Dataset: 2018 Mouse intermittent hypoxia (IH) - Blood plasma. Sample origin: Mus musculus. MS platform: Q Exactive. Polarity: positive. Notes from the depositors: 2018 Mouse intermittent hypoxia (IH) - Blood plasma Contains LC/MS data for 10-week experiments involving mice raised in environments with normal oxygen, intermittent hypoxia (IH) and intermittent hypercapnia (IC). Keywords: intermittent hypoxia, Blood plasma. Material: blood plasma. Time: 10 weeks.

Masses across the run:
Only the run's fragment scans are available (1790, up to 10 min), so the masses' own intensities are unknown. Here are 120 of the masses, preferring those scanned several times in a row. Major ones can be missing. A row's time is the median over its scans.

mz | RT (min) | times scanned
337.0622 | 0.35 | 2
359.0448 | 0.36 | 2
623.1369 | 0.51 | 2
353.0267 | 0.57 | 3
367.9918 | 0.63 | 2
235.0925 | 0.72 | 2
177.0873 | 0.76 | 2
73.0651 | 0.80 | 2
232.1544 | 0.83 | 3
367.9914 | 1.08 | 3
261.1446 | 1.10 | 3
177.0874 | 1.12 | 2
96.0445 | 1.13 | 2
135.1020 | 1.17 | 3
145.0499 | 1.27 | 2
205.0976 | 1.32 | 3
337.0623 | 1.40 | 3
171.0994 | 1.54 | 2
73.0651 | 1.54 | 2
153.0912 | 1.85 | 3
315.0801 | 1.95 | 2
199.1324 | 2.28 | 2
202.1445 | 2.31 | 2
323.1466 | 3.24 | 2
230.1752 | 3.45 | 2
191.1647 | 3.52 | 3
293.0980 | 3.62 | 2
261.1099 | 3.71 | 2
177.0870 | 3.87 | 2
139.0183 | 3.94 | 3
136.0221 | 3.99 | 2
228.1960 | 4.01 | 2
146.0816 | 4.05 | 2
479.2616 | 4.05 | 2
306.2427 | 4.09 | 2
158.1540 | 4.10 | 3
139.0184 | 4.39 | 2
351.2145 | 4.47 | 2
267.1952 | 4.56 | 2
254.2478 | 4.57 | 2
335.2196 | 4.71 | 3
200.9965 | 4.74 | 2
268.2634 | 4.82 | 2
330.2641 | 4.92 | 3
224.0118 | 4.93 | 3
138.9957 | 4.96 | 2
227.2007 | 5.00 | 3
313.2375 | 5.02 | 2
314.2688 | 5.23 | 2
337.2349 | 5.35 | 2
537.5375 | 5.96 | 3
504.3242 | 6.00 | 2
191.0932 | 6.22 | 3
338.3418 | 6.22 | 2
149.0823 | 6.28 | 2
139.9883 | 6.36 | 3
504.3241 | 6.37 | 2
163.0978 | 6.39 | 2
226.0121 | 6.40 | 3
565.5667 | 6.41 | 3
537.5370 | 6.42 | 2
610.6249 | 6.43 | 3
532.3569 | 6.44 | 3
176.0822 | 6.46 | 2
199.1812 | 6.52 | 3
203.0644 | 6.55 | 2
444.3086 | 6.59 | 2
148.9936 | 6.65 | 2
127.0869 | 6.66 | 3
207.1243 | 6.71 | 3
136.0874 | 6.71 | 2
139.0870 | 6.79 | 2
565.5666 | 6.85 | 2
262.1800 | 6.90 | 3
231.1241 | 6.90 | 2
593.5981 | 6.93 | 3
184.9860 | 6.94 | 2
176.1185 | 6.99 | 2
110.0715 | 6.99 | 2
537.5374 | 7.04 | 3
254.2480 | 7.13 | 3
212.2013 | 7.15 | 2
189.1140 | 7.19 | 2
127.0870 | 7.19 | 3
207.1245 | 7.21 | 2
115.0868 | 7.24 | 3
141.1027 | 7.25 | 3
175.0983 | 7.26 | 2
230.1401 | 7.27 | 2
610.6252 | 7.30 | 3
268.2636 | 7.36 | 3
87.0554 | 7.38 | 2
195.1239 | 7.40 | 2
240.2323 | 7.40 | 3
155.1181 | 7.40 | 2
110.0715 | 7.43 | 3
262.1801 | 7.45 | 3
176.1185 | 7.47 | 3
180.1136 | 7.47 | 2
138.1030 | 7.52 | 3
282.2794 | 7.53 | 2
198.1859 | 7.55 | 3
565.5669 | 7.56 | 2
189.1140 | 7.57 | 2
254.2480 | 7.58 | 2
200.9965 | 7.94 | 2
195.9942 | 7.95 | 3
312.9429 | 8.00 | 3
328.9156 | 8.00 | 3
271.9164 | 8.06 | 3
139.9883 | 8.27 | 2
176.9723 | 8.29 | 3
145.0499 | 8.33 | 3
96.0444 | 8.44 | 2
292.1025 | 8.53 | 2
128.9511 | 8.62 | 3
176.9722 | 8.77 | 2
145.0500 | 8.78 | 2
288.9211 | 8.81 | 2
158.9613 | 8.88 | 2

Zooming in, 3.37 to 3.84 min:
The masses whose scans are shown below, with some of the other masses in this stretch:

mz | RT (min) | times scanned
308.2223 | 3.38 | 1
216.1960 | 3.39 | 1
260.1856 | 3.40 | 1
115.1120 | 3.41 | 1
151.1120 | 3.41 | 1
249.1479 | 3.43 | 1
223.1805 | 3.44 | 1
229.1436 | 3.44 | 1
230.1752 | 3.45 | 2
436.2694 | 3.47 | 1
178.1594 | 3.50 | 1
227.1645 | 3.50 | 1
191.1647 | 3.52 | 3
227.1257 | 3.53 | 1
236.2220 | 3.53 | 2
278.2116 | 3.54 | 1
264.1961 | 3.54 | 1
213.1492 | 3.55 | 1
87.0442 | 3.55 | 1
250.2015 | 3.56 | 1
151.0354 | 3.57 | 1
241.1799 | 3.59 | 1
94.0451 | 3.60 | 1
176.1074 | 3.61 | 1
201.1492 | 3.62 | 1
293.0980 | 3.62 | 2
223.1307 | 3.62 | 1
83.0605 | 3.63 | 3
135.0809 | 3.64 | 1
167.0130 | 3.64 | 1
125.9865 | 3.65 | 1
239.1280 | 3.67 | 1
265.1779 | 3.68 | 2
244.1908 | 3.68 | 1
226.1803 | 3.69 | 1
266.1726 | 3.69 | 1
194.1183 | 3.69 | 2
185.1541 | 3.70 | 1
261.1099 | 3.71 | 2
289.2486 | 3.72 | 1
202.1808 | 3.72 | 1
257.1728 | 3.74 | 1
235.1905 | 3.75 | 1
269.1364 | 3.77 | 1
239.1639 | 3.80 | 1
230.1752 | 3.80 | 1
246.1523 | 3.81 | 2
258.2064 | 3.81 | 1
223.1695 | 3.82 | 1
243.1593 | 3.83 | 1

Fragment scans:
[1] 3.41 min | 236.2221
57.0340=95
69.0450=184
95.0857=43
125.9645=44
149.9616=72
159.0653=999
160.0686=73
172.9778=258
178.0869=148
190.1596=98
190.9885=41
No annotation.

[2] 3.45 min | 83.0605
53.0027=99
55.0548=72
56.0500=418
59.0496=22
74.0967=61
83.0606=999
Ion C4H7N2+, likely [M+H]+ of C4H6N2; structure open.
Fragment ions:
83.0606: precursor
56.0500: C3H6N+ (HCN lost)
Chance of each structure for C4H6N2 [M+H]+:
Fomepizole, Cc1cn[nH]c1, p=0.42
4-methylimidazole, Cc1cnc[nH]1, p=0.08
none of these, p=0.50

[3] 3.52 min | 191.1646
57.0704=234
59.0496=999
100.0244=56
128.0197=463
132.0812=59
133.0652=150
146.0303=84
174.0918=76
Ion C10H23O3+, likely [M+H]+ of C10H22O3; structure open. Class: Organooxygen compounds.
Fragment ions:
59.0496: C3H7O+
57.0704: C4H9+
Chance of each structure for C10H22O3 [M+H]+:
1-(1-butoxypropan-2-yloxy)propan-2-ol, CCCCOCC(C)OCC(C)O, p=0.27
2-(2-butoxypropoxy)propan-1-ol, CCCCOC(C)COC(C)CO, p=0.05
3-(3-butoxypropoxy)propan-1-ol, CCCCOCCCOCCCO (in silico), p=0.03
1-(2-butoxypropoxy)propan-2-ol, CCCCOC(C)COCC(C)O, p=0.03
none of these, p=0.62

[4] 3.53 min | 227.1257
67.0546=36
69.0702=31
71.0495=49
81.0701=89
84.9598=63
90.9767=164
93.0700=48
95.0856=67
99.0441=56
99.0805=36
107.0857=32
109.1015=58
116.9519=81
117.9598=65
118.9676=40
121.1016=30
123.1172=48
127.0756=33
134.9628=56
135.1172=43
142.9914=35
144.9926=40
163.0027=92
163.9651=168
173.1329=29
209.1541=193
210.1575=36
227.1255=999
Tentative composition C10H20NaO4+.

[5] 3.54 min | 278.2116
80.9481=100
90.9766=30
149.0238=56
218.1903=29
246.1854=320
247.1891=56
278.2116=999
Tentative composition C17H28NO2+. The call may need more than this one scan.
Fragment ions:
278.2116: precursor
246.1854: C16H24NO+ (CH4O lost)
218.1903: C15H24N+ (C2H4O2 lost)

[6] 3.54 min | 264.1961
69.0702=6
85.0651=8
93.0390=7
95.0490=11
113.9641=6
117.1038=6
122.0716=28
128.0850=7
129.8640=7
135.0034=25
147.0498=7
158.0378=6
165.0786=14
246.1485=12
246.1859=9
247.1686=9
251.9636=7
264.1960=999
Tentative composition C16H26NO2+.

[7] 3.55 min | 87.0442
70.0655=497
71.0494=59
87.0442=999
Small ions: 71.0494 C4H7O+.

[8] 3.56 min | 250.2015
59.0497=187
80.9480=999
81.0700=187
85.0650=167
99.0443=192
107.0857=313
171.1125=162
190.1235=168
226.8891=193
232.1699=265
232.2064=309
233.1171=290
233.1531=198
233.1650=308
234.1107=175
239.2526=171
Small ions: 59.0497 C3H7O+.

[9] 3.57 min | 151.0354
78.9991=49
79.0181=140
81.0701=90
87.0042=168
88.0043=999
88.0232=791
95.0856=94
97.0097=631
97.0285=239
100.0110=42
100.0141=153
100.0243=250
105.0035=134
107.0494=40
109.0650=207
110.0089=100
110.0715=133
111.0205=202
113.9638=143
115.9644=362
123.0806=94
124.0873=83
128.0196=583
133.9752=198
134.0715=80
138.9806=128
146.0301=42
Small ions: 97.0285 C5H5O2+.

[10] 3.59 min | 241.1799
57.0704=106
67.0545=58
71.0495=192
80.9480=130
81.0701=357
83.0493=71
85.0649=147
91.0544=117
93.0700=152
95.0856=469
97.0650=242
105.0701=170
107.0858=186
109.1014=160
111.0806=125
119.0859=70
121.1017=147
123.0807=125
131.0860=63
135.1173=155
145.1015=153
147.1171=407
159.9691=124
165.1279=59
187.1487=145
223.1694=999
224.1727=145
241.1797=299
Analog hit: FA 18:2;O | [M+H]+ | delta -56.0626 | -C4H8. (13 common, 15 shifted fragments) Likely C14H24O3, observed as [M+H]+. The link is tentative.
Fragment ions:
241.1797: precursor
223.1694: C14H23O2+ (H2O lost)
187.1487: C14H19+ (3 H2O lost)
165.1279: C11H17O+ (C3H8O2 lost)
147.1171: C11H15+
145.1015: C11H13+
135.1173: C10H15+
131.0860: C10H11+
123.0807: C8H11O+
121.1017: C9H13+
119.0859: C9H11+
111.0806: C7H11O+
109.1014: C8H13+
107.0858: C8H11+
105.0701: C8H9+
97.0650: C6H9O+
95.0856: C7H11+
93.0700: C7H9+
91.0544: C7H7+
83.0493: C5H7O+
81.0701: C6H9+
71.0495: C4H7O+
67.0545: C5H7+

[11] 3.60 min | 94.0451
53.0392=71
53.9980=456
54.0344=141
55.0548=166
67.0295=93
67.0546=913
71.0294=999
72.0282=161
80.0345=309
Unassigned.

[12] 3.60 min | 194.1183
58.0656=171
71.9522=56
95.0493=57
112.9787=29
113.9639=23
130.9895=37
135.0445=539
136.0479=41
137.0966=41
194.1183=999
Ion C11H16NO2+, likely [M]+ of C11H16NO2; structure open.
Fragment ions:
194.1183: precursor
137.0966: C9H13O+ (C2H3NO lost)
135.0445: C8H7O2+ (C3H9N lost)
95.0493: C6H7O+ (C5H9NO lost)
58.0656: C3H8N+
Chance of each structure for C11H16NO2 [M]+:
(4-carboxyphenyl)methyl-trimethylazanium, C[N+](C)(C)Cc1ccc(C(=O)O)cc1, p=0.48
(3-carboxyphenyl)methyl-trimethylazanium, C[N+](C)(C)Cc1cccc(C(=O)O)c1, p=0.03
none of these, p=0.49

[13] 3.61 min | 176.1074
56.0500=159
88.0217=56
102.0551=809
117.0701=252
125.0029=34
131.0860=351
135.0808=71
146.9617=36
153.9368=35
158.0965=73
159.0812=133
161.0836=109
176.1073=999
Tentative composition C11H14NO+.
Fragment ions:
176.1073: precursor
161.0836: C10H11NO+•
159.0812: C11H11O+ (NH3 lost)
158.0965: C11H12N+ (H2O lost)
135.0808: C9H11O+ (C2H3N lost)
131.0860: C10H11+ (CH3NO lost)
117.0701: C9H9+ (C2H5NO lost)
56.0500: C3H6N+

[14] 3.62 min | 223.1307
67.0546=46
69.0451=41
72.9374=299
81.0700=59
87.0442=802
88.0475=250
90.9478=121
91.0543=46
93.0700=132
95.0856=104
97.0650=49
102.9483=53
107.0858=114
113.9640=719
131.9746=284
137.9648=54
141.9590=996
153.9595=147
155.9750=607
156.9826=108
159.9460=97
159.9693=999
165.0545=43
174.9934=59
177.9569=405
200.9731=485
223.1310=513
Composition C11H20NaO3+; not identified further. This ion alone may not settle the call. Some main peaks are unassigned, so the spectrum may be mixed.

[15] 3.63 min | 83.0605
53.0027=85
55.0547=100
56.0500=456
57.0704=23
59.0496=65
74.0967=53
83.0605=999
Ion C4H7N2+, likely [M+H]+ of C4H6N2; structure open.
Fragment ions:
83.0605: precursor
56.0500: C3H6N+ (HCN lost)
Chance of each structure for C4H6N2 [M+H]+:
Fomepizole, Cc1cn[nH]c1, p=0.42
4-methylimidazole, Cc1cnc[nH]1, p=0.08
none of these, p=0.50

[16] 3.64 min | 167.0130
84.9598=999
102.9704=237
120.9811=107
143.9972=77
Likely inorganic or metal-containing ion.

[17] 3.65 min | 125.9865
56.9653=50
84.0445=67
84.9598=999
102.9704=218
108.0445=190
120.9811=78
Probably not a sample metabolite as such: calcium adduct ion, CaC3H4NO2+.

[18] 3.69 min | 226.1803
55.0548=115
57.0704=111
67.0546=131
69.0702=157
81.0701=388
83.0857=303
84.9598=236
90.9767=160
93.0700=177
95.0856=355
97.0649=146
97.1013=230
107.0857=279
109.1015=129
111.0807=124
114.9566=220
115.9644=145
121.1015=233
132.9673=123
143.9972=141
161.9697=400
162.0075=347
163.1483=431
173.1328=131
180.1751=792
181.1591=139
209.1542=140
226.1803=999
Composition C13H24NO2+; not identified further.
Fragment ions:
226.1803: precursor
209.1542: C13H21O2+ (NH3 lost)
181.1591: C12H21O+ (CH3NO lost)
180.1751: C12H22N+ (CH2O2 lost)
173.1328: C13H17+ (2 H2O + NH3 lost)
163.1483: C12H19+ (CH5NO2 lost)
121.1015: C9H13+
111.0807: C7H11O+
109.1015: C8H13+
107.0857: C8H11+
97.1013: C7H13+
97.0649: C6H9O+
95.0856: C7H11+
93.0700: C7H9+
83.0857: C6H11+
81.0701: C6H9+
69.0702: C5H9+
67.0546: C5H7+
57.0704: C4H9+
55.0548: C4H7+

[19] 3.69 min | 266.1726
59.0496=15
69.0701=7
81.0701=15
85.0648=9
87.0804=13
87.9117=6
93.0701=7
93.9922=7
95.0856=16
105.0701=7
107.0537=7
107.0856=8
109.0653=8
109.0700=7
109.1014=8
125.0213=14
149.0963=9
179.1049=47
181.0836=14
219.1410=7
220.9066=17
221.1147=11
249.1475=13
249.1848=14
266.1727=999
Tentative composition C13H25NNaO3+. A better scan would help confirm this.
Fragment ions:
266.1727: precursor
249.1475: C13H22NaO3+ (NH3 lost)
221.1147: C11H18NaO3+ (C2H7N lost)
181.0836: C8H14NaO3+ (C5H11N lost)
179.1049: C9H16NaO2+ (C4H9NO lost)
149.0963: C10H13O+
125.0213: C4H6NaO3+
109.1014: C8H13+
109.0653: C7H9O+
107.0856: C8H11+
105.0701: C8H9+
95.0856: C7H11+
93.0701: C7H9+
87.0804: C5H11O+
85.0648: C5H9O+
81.0701: C6H9+
69.0701: C5H9+
59.0496: C3H7O+

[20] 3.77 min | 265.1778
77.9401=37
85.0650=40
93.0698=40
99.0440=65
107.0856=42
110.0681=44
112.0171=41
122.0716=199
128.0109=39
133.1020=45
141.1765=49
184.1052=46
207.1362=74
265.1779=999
Small ions: 122.0716 C6H8N3+, 99.0440 C5H7O2+, 93.0698 C7H9+, 85.0650 C5H9O+.

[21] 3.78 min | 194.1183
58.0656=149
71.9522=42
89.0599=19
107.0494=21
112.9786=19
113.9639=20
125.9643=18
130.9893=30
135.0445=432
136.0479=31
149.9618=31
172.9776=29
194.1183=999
Ion C11H16NO2+, likely [M]+ of C11H16NO2; structure open.
Fragment ions:
194.1183: precursor
135.0445: C8H7O2+ (C3H9N lost)
107.0494: C7H7O+ (C4H9NO lost)
58.0656: C3H8N+
Chance of each structure for C11H16NO2 [M]+:
(4-carboxyphenyl)methyl-trimethylazanium, C[N+](C)(C)Cc1ccc(C(=O)O)cc1, p=0.52
(3-carboxyphenyl)methyl-trimethylazanium, C[N+](C)(C)Cc1cccc(C(=O)O)c1, p=0.06
none of these, p=0.42

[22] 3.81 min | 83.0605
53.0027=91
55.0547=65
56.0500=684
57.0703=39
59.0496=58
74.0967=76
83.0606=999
Ion C4H7N2+, likely [M+H]+ of C4H6N2; structure open.
Fragment ions:
83.0606: precursor
56.0500: C3H6N+ (HCN lost)
Chance of each structure for C4H6N2 [M+H]+:
Fomepizole, Cc1cn[nH]c1, p=0.42
4-methylimidazole, Cc1cnc[nH]1, p=0.08
none of these, p=0.50

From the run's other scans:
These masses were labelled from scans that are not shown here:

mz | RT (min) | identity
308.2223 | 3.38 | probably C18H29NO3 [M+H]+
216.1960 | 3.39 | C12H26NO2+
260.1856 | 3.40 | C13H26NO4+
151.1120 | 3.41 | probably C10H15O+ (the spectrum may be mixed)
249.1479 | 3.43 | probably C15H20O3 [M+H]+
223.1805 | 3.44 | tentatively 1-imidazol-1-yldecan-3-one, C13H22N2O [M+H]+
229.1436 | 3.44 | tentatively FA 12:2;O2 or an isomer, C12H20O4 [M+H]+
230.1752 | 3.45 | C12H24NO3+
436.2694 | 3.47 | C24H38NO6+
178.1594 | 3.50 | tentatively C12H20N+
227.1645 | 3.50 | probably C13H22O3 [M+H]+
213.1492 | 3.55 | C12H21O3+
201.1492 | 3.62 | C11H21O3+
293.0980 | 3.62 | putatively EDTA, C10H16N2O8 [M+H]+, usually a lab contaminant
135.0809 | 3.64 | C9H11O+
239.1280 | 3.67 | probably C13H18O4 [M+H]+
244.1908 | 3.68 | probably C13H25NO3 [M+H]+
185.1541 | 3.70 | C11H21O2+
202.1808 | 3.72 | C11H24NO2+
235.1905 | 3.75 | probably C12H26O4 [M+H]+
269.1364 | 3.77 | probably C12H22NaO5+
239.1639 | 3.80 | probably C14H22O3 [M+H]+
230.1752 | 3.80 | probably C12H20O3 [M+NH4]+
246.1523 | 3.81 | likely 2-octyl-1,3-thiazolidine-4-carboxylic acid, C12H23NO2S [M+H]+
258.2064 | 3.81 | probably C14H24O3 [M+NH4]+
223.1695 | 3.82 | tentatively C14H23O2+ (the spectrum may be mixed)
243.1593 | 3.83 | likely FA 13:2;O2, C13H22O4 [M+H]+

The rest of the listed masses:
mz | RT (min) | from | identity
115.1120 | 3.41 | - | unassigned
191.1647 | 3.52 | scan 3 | probably C10H22O3 [M+H]+
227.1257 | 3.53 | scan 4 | tentatively C10H20NaO4+
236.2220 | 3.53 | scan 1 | unassigned
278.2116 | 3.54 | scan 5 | tentatively C17H28NO2+
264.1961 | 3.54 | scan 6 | tentatively C16H26NO2+
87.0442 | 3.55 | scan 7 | unassigned
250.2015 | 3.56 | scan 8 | unassigned
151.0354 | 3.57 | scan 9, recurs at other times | unassigned (perhaps background, or a peak's tail)
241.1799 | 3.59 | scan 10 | probably C14H24O3 [M+H]+
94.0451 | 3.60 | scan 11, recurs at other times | unassigned (perhaps background, or a peak's tail)
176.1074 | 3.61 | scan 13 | tentatively C11H14NO+
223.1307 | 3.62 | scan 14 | probably C11H20NaO3+ (the spectrum may be mixed)
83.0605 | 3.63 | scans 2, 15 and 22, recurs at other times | probably C4H6N2 [M+H]+ (perhaps background, or a peak's tail)
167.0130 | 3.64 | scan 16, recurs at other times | probably an inorganic or metal-containing ion (perhaps background, or a peak's tail)
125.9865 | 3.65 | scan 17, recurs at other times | probably a calcium adduct ion (perhaps background, or a peak's tail)
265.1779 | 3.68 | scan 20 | unassigned
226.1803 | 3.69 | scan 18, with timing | probably [M+H-H2O]+ of the molecule that gives 244.1908 (C13H25NO3)
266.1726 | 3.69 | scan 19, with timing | probably [M+Na]+ of the molecule that gives 244.1908 (C13H25NO3)
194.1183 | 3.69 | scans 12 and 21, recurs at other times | probably C11H16NO2 [M]+ (perhaps background, or a peak's tail)
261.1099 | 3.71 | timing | probably [M+Na]+ of the molecule that gives 239.1280 (C13H18O4)
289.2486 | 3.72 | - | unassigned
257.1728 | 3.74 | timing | probably [M+Na]+ of the molecule that gives 235.1905 (C12H26O4)

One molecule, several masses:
- At 3.67 min, 2 masses probably come from one molecule, C13H18O4: 239.1280 [M+H]+ and 261.1099 [M+Na]+.
- At 3.68 min, 3 masses probably come from one molecule, C13H25NO3: 244.1908 [M+H]+, 266.1726 [M+Na]+ and 226.1803 [M+H-H2O]+.
- At 3.75 min, 2 masses probably come from one molecule, C12H26O4: 235.1905 [M+H]+ and 257.1728 [M+Na]+.